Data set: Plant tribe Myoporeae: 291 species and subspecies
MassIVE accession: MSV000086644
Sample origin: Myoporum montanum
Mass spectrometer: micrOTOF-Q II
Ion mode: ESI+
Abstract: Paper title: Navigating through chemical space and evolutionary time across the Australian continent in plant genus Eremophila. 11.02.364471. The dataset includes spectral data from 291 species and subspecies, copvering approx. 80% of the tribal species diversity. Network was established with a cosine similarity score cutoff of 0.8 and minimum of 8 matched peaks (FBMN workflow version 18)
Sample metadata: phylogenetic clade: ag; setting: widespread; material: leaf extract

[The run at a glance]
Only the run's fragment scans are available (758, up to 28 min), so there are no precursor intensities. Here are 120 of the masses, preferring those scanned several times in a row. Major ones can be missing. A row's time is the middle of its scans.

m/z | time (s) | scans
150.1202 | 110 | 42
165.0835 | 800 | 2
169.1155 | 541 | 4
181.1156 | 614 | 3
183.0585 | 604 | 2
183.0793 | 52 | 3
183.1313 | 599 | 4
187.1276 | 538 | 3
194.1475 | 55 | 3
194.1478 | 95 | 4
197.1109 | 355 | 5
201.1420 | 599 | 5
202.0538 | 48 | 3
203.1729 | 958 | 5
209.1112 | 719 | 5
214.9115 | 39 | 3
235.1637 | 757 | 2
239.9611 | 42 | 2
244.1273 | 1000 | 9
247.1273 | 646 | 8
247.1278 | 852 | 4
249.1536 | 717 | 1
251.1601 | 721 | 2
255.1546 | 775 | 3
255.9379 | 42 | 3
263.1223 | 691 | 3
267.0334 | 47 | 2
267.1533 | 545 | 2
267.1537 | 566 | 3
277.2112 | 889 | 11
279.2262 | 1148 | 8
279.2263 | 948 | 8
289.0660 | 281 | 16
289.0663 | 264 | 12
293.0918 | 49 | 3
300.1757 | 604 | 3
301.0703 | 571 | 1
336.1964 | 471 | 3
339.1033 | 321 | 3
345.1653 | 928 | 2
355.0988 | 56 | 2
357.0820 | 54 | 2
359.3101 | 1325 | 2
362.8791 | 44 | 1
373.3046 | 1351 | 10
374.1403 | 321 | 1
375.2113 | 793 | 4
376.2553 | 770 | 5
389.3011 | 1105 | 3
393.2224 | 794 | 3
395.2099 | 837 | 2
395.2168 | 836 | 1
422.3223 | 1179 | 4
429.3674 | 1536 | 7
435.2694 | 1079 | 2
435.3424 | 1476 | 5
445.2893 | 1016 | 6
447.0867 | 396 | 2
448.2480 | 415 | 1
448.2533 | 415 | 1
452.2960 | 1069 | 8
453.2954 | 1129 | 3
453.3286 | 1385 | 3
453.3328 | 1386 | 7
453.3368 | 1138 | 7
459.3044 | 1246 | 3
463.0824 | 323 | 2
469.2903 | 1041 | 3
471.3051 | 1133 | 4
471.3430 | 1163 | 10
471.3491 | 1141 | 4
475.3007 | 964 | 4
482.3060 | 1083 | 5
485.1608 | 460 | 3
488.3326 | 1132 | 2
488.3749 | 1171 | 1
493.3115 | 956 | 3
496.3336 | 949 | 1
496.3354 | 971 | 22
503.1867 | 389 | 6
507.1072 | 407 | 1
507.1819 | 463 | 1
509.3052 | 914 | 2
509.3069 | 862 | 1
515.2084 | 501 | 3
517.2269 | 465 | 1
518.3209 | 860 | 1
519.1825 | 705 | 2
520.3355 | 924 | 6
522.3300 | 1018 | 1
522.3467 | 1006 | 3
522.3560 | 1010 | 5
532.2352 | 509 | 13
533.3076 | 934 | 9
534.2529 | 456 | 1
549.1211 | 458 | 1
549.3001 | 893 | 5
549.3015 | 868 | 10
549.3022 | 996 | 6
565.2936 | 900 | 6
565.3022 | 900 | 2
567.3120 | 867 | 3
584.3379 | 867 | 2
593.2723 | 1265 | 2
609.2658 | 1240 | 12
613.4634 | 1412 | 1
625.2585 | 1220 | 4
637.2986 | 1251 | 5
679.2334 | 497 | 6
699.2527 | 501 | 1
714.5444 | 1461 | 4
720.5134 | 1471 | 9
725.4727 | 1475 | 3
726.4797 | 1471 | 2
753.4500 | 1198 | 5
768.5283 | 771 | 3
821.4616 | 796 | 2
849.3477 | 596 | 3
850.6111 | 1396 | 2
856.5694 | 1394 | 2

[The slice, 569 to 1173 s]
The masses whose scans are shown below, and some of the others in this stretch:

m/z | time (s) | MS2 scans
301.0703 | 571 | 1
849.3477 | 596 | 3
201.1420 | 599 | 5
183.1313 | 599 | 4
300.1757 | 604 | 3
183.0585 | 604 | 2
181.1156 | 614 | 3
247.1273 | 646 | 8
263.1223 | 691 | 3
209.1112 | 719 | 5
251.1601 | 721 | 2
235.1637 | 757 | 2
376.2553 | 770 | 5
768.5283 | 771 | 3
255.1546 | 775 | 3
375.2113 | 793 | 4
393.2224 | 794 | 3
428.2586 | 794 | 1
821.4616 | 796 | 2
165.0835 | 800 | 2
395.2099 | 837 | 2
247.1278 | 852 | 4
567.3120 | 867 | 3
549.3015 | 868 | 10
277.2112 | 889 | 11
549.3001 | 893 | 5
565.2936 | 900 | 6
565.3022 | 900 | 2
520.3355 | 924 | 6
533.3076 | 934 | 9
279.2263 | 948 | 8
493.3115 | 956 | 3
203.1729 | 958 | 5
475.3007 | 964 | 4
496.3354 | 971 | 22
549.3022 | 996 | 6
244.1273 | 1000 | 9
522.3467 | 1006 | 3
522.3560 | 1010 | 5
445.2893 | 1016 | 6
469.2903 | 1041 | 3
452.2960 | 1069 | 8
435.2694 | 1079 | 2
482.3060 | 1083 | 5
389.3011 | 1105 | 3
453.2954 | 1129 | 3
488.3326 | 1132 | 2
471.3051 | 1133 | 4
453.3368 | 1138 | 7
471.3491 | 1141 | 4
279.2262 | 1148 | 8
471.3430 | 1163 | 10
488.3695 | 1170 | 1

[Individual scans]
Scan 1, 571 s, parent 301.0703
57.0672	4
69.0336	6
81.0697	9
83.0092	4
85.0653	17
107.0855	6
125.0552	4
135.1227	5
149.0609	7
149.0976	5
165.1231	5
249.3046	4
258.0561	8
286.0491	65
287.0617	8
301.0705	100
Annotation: Tentative composition C16H13O6+. Likely class: Flavonoids.
Peaks:
69.0336 C4H5O+
149.0609 C9H9O2+ loss of C7H4O4
301.0705 C16H13O6+ (precursor)

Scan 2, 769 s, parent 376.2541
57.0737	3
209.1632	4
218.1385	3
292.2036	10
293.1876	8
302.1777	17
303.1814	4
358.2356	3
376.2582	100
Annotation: [M+H]+ of C21H33N3O3; best candidate, uncertain: CC(C)(C)C(=O)Nc1cc(NC(=O)C(C)(C)C)cc(NC(=O)C(C)(C)C)c1. A better scan would help confirm this.
Peaks:
209.1632 C12H21N2O+ loss of C9H13NO2
302.1777 C18H24NO3+ loss of C3H10N2
376.2582 C21H34N3O3+ (precursor)
Ranked candidates for C21H33N3O3 [M+H]+:
CC(C)(C)C(=O)Nc1cc(NC(=O)C(C)(C)C)cc(NC(=O)C(C)(C)C)c1, p=0.61
other, p=0.39

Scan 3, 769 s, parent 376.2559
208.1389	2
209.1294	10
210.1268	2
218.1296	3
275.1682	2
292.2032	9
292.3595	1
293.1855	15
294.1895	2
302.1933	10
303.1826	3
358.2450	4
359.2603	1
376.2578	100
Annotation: [M+H]+ of C21H33N3O3; best candidate, uncertain: CC(C)(C)C(=O)Nc1cc(NC(=O)C(C)(C)C)cc(NC(=O)C(C)(C)C)c1. Likely class: Benzene and substituted derivatives. A better scan would help confirm this.
Peaks:
209.1294 C11H17N2O2+ loss of C10H17NO
218.1296 C12H16N3O+ loss of C9H18O2
293.1855 C16H25N2O3+ loss of C5H9N
358.2450 C21H32N3O2+ loss of H2O
376.2578 C21H34N3O3+ (precursor)
Ranked candidates for C21H33N3O3 [M+H]+:
CC(C)(C)C(=O)Nc1cc(NC(=O)C(C)(C)C)cc(NC(=O)C(C)(C)C)c1, p=0.66
other, p=0.34

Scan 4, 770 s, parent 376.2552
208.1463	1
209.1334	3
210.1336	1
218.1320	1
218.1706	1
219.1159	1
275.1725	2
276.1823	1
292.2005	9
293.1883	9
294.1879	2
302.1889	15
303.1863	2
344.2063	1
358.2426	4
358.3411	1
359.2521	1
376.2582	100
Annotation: [M+H]+ of C21H33N3O3, probably CC(C)(C)C(=O)Nc1cc(NC(=O)C(C)(C)C)cc(NC(=O)C(C)(C)C)c1.
Peaks:
275.1725 C16H23N2O2+ (*c1cc(NC(=O)C(C)(C)C)cc(NC(=O)C(C)(C)C)c1)
292.2005 C16H26N3O2+ (*Nc1cc(NC(=O)C(C)(C)C)cc(NC(=O)C(C)(C)C)c1)
294.1879 C20H24NO+
302.1889 C17H24N3O2+ loss of C4H10O
376.2582 C21H34N3O3+ (precursor)
Ranked candidates for C21H33N3O3 [M+H]+:
CC(C)(C)C(=O)Nc1cc(NC(=O)C(C)(C)C)cc(NC(=O)C(C)(C)C)c1, p=0.75
other, p=0.25

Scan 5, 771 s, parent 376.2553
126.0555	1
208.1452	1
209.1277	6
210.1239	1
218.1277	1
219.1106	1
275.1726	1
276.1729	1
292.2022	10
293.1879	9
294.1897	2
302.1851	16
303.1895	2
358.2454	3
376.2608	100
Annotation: [M+H]+ of C21H33N3O3, probably CC(C)(C)C(=O)Nc1cc(NC(=O)C(C)(C)C)cc(NC(=O)C(C)(C)C)c1.
Peaks:
126.0555 C6H8NO2+
208.1452 C11H18N3O+ loss of C10H16O2
209.1277 C11H17N2O2+ loss of C10H17NO
210.1239 C10H16N3O2+ loss of C11H18O
218.1277 C12H16N3O+ loss of C9H18O2
219.1106 C12H15N2O2+ loss of C9H19NO
275.1726 C16H23N2O2+ (*c1cc(NC(=O)C(C)(C)C)cc(NC(=O)C(C)(C)C)c1)
302.1851 C17H24N3O2+ loss of C4H10O
358.2454 C21H32N3O2+ loss of H2O
376.2608 C21H34N3O3+ (precursor)
Ranked candidates for C21H33N3O3 [M+H]+:
CC(C)(C)C(=O)Nc1cc(NC(=O)C(C)(C)C)cc(NC(=O)C(C)(C)C)c1, p=0.75
other, p=0.25

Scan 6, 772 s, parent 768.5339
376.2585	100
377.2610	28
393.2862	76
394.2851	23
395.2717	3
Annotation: Comes out with scan 4, and together they fit one molecule, C21H33N3O3, as [M+H]+ there and [2M+NH4]+ here. [2M+NH4]+ of C21H33N3O3; best candidate, uncertain: CC(C)(C)C(=O)Nc1cc(NC(=O)C(C)(C)C)cc(NC(=O)C(C)(C)C)c1. Another ion of the same compound would help confirm this.

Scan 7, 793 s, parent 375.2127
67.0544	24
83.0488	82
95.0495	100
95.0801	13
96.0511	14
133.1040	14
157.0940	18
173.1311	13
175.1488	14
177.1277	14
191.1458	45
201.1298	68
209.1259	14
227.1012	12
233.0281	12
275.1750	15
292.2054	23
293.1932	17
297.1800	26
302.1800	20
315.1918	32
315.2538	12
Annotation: Tentative composition C22H31O5+.
Peaks:
67.0544 C5H7+
83.0488 C5H7O+
95.0495 C6H7O+
173.1311 C13H17+
175.1488 C13H19+
177.1277 C12H17O+ loss of C10H14O4
293.1932 C21H25O+
315.1918 C20H27O3+ loss of C2H4O2

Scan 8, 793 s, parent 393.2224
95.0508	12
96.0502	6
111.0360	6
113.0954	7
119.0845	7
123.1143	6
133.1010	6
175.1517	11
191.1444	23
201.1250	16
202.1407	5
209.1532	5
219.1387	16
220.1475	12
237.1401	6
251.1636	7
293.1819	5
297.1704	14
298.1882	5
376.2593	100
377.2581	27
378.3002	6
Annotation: Composition C22H33O6+; not identified further. A better scan would help confirm this. Some main peaks are unassigned, so the spectrum may be mixed.

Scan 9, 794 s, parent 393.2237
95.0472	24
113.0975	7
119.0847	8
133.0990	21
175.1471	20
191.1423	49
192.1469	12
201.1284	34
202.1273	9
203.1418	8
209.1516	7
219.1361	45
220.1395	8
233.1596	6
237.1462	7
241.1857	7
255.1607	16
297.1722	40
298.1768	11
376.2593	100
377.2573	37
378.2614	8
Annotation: C22H33O6+; most likely C22H32O6 as [M+H]+. No structure assigned. Likely class: Prenol lipids.
Peaks:
95.0472 C6H7O+
113.0975 C7H13O+
119.0847 C9H11+
175.1471 C13H19+
191.1423 C13H19O+
201.1284 C14H17O+ loss of C8H16O5
203.1418 C14H19O+ loss of C8H14O5
209.1516 C13H21O2+ loss of C9H12O4
219.1361 C14H19O2+ loss of C8H14O4
237.1462 C14H21O3+ loss of C8H12O3
255.1607 C14H23O4+ loss of C8H10O2
297.1722 C16H25O5+ loss of C6H8O
Ranked candidates:
Forskolin, C=CC1(C)CC(=O)C2(O)C(C)(O1)C(OC(C)=O)C(O)C1C(C)(C)CCC(O)C12C as [M+H-H2O]+, p=0.13
C=CC1(C)CC(=O)C2(O)C(C)(O1)C(OC(C)=O)C=C1C(C)(C)CCC(O)C12C as [M+H]+, p=0.07
C=CC1(C)CC(=O)C23C(C)(O1)C(OC(C)=O)C2(O)C1C(C)(C)CCC(O)C13C as [M+H]+, p=0.06
other, p=0.74

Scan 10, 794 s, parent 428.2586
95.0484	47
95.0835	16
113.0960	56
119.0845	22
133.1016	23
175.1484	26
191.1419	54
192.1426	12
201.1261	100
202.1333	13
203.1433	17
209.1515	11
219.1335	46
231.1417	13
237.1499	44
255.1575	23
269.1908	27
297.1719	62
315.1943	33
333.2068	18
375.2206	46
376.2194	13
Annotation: Composition C22H38NO7+; not identified further. Likely class: Prenol lipids.
Peaks:
95.0484 C6H7O+
95.0835 C7H11+
113.0960 C7H13O+
119.0845 C9H11+
133.1016 C10H13+
175.1484 C13H19+
191.1419 C13H19O+
201.1261 C14H17O+
203.1433 C14H19O+
209.1515 C13H21O2+
237.1499 C14H21O3+ loss of C8H17NO4
255.1575 C14H23O4+ loss of C8H15NO3
269.1908 C19H25O+
315.1943 C20H27O3+
333.2068 C20H29O4+
375.2206 C22H31O5+ loss of 2 H2O + NH3

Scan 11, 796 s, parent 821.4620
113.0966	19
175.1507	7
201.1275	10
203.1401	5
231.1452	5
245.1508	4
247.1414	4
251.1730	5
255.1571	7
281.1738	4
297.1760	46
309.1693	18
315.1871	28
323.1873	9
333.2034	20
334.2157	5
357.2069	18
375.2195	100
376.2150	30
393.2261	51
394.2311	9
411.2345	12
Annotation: Tentative composition C44H69O14+.
Peaks:
113.0966 C7H13O+
201.1275 C14H17O+
255.1571 C14H23O4+
281.1738 C16H25O4+
309.1693 C17H25O5+
323.1873 C18H27O5+
333.2034 C20H29O4+
357.2069 C22H29O4+
375.2195 C22H31O5+
393.2261 C22H33O6+

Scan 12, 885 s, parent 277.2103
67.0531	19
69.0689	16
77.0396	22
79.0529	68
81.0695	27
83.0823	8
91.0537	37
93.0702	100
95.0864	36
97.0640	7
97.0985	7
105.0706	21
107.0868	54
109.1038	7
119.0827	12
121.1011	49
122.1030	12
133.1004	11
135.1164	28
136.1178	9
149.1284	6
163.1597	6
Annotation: Tentative composition C16H30NaO2+. A better scan would help confirm this.
Peaks:
69.0689 C5H9+
77.0396 C6H5+
81.0695 C6H9+ loss of C10H21NaO2
91.0537 C7H7+
93.0702 C7H9+
95.0864 C7H11+ loss of C9H19NaO2
105.0706 C8H9+
107.0868 C8H11+
121.1011 C9H13+
135.1164 C10H15+

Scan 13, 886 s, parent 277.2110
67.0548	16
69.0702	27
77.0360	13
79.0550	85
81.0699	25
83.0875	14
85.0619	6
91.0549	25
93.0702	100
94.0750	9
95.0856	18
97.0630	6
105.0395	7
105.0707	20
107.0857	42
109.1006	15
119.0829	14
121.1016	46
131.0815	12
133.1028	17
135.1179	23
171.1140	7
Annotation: Tentative composition C16H30NaO2+. A better scan would help confirm this.
Peaks:
67.0548 C5H7+
69.0702 C5H9+
79.0550 C6H7+
81.0699 C6H9+ loss of C10H21NaO2
91.0549 C7H7+
93.0702 C7H9+
95.0856 C7H11+ loss of C9H19NaO2
105.0707 C8H9+
107.0857 C8H11+
109.1006 C8H13+ loss of C8H17NaO2
121.1016 C9H13+
133.1028 C10H13+
135.1179 C10H15+

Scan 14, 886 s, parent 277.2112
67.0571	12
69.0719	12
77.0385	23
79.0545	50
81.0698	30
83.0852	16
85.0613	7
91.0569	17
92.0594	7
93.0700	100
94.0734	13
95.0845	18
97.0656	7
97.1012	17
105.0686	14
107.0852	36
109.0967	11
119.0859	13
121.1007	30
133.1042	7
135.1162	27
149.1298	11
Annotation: Tentative composition C16H30NaO2+. A better scan would help confirm this.
Peaks:
77.0385 C6H5+
79.0545 C6H7+
81.0698 C6H9+ loss of C10H21NaO2
83.0852 C6H11+ loss of C10H19NaO2
93.0700 C7H9+
97.0656 C6H9O+ loss of C10H21NaO
97.1012 C7H13+ loss of C9H17NaO2
107.0852 C8H11+
119.0859 C9H11+
121.1007 C9H13+
135.1162 C10H15+

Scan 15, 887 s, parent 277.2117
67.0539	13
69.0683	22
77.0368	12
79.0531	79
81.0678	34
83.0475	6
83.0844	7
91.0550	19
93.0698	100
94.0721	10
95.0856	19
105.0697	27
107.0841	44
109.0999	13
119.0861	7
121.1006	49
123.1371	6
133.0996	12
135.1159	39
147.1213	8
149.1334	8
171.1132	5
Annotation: Tentative composition C16H30NaO2+. A better scan would help confirm this.
Peaks:
67.0539 C5H7+
69.0683 C5H9+
83.0844 C6H11+ loss of C10H19NaO2
91.0550 C7H7+
93.0698 C7H9+
95.0856 C7H11+ loss of C9H19NaO2
105.0697 C8H9+
119.0861 C9H11+
121.1006 C9H13+
149.1334 C11H17+

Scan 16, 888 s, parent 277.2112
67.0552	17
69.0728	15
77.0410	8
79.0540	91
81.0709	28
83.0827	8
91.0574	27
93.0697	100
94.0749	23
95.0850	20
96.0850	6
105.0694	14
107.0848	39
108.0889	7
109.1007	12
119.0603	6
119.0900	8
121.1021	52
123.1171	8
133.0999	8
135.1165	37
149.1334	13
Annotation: Tentative composition C16H30NaO2+. A better scan would help confirm this.
Peaks:
67.0552 C5H7+
79.0540 C6H7+
81.0709 C6H9+ loss of C10H21NaO2
93.0697 C7H9+
95.0850 C7H11+ loss of C9H19NaO2
105.0694 C8H9+
109.1007 C8H13+ loss of C8H17NaO2
121.1021 C9H13+
123.1171 C9H15+ loss of C7H15NaO2
135.1165 C10H15+
149.1334 C11H17+

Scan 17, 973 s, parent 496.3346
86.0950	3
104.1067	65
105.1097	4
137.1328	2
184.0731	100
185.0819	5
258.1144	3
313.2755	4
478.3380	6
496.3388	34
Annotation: Composition C24H51NO7P+; not identified further. Likely class: Glycerophospholipids.
Peaks:
104.1067 C5H14NO+
184.0731 C5H15NO4P+
185.0819 C9H13O4+
313.2755 C19H37O3+ loss of C5H14NO4P
496.3388 C24H51NO7P+ (precursor)

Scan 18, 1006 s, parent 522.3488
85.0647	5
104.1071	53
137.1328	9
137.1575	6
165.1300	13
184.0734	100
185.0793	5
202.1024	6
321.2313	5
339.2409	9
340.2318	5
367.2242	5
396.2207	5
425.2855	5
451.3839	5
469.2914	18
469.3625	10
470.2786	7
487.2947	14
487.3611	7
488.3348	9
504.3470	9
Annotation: Composition C26H53NO7P+; not identified further. Likely class: Glycerophospholipids. A better scan would help confirm this.
Peaks:
85.0647 C5H9O+
104.1071 C5H14NO+
137.1328 C10H17+
367.2242 C17H36O6P+ loss of C9H17NO
504.3470 C26H51NO6P+ loss of H2O

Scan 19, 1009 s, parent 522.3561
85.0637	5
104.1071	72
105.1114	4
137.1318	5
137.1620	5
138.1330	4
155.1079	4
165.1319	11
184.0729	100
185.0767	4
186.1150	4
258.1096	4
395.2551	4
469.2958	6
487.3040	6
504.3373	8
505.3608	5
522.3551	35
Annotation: Composition C26H53NO7P+; not identified further. Likely class: Glycerophospholipids.
Peaks:
85.0637 C5H9O+
104.1071 C5H14NO+
137.1318 C10H17+
184.0729 C5H15NO4P+
522.3551 C26H53NO7P+ (precursor)

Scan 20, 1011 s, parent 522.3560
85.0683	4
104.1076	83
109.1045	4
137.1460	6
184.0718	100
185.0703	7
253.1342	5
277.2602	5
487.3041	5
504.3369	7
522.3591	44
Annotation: Composition C26H53NO7P+; not identified further. Likely class: Glycerophospholipids.
Peaks:
104.1076 C5H14NO+
184.0718 C5H15NO4P+
522.3591 C26H53NO7P+ (precursor)

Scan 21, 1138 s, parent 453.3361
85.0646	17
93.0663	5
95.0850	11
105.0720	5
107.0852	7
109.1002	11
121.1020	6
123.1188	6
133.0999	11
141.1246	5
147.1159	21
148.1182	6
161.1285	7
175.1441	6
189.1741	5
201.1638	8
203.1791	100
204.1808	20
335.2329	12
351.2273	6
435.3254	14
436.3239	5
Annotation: Tentative composition C30H45O3+.
Peaks:
85.0646 C5H9O+
95.0850 C7H11+
107.0852 C8H11+
109.1002 C8H13+
121.1020 C9H13+
133.0999 C10H13+
147.1159 C11H15+
201.1638 C15H21+
203.1791 C15H23+
335.2329 C24H31O+ loss of C6H14O2
351.2273 C24H31O2+ loss of C6H14O
435.3254 C30H43O2+ loss of H2O

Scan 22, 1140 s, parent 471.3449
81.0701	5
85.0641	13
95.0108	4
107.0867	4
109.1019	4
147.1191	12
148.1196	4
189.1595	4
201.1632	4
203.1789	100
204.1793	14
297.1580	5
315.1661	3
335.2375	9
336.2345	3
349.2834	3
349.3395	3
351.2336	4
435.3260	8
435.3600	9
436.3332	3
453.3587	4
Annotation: Tentative composition C30H47O4+. A better scan would help confirm this.
Peaks:
81.0701 C6H9+
85.0641 C5H9O+
203.1789 C15H23+
435.3260 C30H43O2+ loss of 2 H2O

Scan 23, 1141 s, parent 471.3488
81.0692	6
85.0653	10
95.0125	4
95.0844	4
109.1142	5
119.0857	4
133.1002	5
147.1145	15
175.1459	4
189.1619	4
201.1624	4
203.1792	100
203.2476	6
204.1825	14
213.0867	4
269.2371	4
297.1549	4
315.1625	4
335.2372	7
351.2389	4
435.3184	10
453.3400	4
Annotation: Composition C30H47O4+; not identified further.
Peaks:
81.0692 C6H9+
85.0653 C5H9O+
95.0125 C5H3O2+
133.1002 C10H13+
189.1619 C14H21+
201.1624 C15H21+
203.1792 C15H23+
315.1625 C19H23O4+ loss of C11H24
Ranked candidates for C30H46O4 [M+H]+:
Gypsogenin, CC1(C)CCC2(C(=O)O)CCC3(C)C(=CCC4C5(C)CCC(O)C(C)(C=O)C5CCC43C)C2C1, p=0.11
other, p=0.89

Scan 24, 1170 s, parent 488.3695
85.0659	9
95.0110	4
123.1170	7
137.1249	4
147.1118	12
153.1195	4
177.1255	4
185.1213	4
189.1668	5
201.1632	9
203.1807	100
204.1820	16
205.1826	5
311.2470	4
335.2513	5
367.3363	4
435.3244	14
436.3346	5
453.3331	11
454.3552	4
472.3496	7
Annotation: Tentative composition C30H50NO4+. A better scan would help confirm this.
Peaks:
85.0659 C5H9O+
123.1170 C9H15+
201.1632 C15H21+
203.1807 C15H23+
367.3363 C27H43+ loss of C3H7NO4
435.3244 C30H43O2+ loss of 2 H2O + NH3
453.3331 C30H45O3+ loss of H2O + NH3

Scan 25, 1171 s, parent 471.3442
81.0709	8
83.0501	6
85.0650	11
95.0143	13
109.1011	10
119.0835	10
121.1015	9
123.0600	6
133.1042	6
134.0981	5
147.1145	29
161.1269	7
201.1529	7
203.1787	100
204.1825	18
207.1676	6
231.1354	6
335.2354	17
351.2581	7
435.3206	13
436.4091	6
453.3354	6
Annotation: Tentative composition C30H47O4+. Another ion of the same compound would help confirm this.
Peaks:
81.0709 C6H9+
83.0501 C5H7O+
85.0650 C5H9O+
95.0143 C5H3O2+
109.1011 C8H13+
119.0835 C9H11+
121.1015 C9H13+
203.1787 C15H23+
231.1354 C15H19O2+
435.3206 C30H43O2+ loss of 2 H2O
453.3354 C30H45O3+ loss of H2O

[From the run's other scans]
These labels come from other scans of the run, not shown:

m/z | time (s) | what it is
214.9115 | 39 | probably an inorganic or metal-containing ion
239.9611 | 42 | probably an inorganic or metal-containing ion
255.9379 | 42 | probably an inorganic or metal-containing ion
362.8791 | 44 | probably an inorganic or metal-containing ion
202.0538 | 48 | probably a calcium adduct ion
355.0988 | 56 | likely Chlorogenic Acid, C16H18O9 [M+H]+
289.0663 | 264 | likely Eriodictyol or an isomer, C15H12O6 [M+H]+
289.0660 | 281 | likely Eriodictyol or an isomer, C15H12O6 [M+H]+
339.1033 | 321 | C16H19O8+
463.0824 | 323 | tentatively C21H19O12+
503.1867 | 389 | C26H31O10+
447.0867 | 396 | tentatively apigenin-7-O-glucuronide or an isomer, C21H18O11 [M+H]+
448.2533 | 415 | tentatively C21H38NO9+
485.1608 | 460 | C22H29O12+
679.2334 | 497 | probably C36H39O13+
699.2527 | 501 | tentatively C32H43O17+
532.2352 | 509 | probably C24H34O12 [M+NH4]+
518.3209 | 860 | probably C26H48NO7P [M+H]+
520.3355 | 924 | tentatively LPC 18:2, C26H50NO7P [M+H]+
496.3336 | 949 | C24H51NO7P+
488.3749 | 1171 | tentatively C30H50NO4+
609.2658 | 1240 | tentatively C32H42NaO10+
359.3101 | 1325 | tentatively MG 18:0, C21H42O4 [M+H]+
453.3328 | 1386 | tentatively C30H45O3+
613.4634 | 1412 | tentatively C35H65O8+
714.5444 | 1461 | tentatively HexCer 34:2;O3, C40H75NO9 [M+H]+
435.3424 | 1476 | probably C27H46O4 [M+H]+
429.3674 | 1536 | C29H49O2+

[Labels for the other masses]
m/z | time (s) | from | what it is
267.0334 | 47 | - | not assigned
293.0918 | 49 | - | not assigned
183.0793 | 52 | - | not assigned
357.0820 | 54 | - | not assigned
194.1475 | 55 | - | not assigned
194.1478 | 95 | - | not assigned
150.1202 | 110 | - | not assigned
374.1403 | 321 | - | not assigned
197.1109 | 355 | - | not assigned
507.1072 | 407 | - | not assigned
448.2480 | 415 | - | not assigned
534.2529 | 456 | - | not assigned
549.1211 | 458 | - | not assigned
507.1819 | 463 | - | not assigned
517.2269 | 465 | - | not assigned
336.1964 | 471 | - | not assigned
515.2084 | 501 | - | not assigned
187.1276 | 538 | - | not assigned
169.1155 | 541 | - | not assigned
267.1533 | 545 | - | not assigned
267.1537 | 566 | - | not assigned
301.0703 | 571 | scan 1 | tentatively C16H13O6+
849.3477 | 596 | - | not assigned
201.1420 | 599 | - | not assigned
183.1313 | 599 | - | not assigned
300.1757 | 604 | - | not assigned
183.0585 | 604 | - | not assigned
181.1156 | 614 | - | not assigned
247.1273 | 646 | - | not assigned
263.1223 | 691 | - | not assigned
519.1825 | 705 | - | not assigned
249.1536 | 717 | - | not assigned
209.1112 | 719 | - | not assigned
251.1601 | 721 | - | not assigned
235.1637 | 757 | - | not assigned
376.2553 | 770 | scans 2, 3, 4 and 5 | likely CC(C)(C)C(=O)Nc1cc(NC(=O)C(C)(C)C)cc(NC(=O)C(C)(C)C)c1, C21H33N3O3 [M+H]+, usually a lab contaminant
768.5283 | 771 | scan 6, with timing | probably [2M+NH4]+ of the molecule that gives 376.2553 (C21H33N3O3), usually a lab contaminant
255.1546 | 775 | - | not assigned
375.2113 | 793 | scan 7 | tentatively C22H31O5+
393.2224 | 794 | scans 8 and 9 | probably C22H32O6 [M+H]+
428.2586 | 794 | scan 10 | C22H38NO7+
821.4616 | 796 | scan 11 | tentatively C44H69O14+
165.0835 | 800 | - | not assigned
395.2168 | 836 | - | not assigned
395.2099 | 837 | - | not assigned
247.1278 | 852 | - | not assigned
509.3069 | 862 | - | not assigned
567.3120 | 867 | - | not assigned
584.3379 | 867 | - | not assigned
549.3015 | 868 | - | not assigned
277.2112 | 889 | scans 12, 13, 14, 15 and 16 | tentatively C16H30NaO2+
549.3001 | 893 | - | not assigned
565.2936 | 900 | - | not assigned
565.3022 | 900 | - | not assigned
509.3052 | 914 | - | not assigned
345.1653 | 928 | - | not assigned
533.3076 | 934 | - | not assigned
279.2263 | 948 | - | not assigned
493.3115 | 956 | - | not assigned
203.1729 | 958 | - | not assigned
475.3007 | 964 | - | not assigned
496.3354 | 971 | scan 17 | C24H51NO7P+
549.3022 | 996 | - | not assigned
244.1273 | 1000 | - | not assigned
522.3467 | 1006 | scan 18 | probably C26H53NO7P+
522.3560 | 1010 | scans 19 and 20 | C26H53NO7P+
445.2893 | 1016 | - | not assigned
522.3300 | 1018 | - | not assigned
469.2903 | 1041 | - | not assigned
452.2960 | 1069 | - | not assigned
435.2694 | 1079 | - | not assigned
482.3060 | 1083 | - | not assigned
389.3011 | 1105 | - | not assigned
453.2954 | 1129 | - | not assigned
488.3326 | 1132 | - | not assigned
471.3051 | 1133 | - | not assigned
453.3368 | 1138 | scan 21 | tentatively C30H45O3+
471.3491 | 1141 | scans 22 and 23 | tentatively C30H47O4+
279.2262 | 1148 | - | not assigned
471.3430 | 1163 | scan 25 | tentatively C30H47O4+
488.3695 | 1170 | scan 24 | tentatively C30H50NO4+
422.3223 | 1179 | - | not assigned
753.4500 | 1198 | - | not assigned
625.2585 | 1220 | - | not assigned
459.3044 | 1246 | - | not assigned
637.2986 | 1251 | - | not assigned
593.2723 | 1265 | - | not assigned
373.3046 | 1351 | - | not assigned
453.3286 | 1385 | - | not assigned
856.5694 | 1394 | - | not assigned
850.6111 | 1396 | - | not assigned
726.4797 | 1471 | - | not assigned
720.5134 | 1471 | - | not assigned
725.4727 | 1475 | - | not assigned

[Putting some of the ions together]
- At 770 s, 2 masses probably come from one molecule, likely CC(C)(C)C(=O)Nc1cc(NC(=O)C(C)(C)C)cc(NC(=O)C(C)(C)C)c1 (C21H33N3O3), usually a lab contaminant: 376.2553 [M+H]+ and 768.5283 [2M+NH4]+.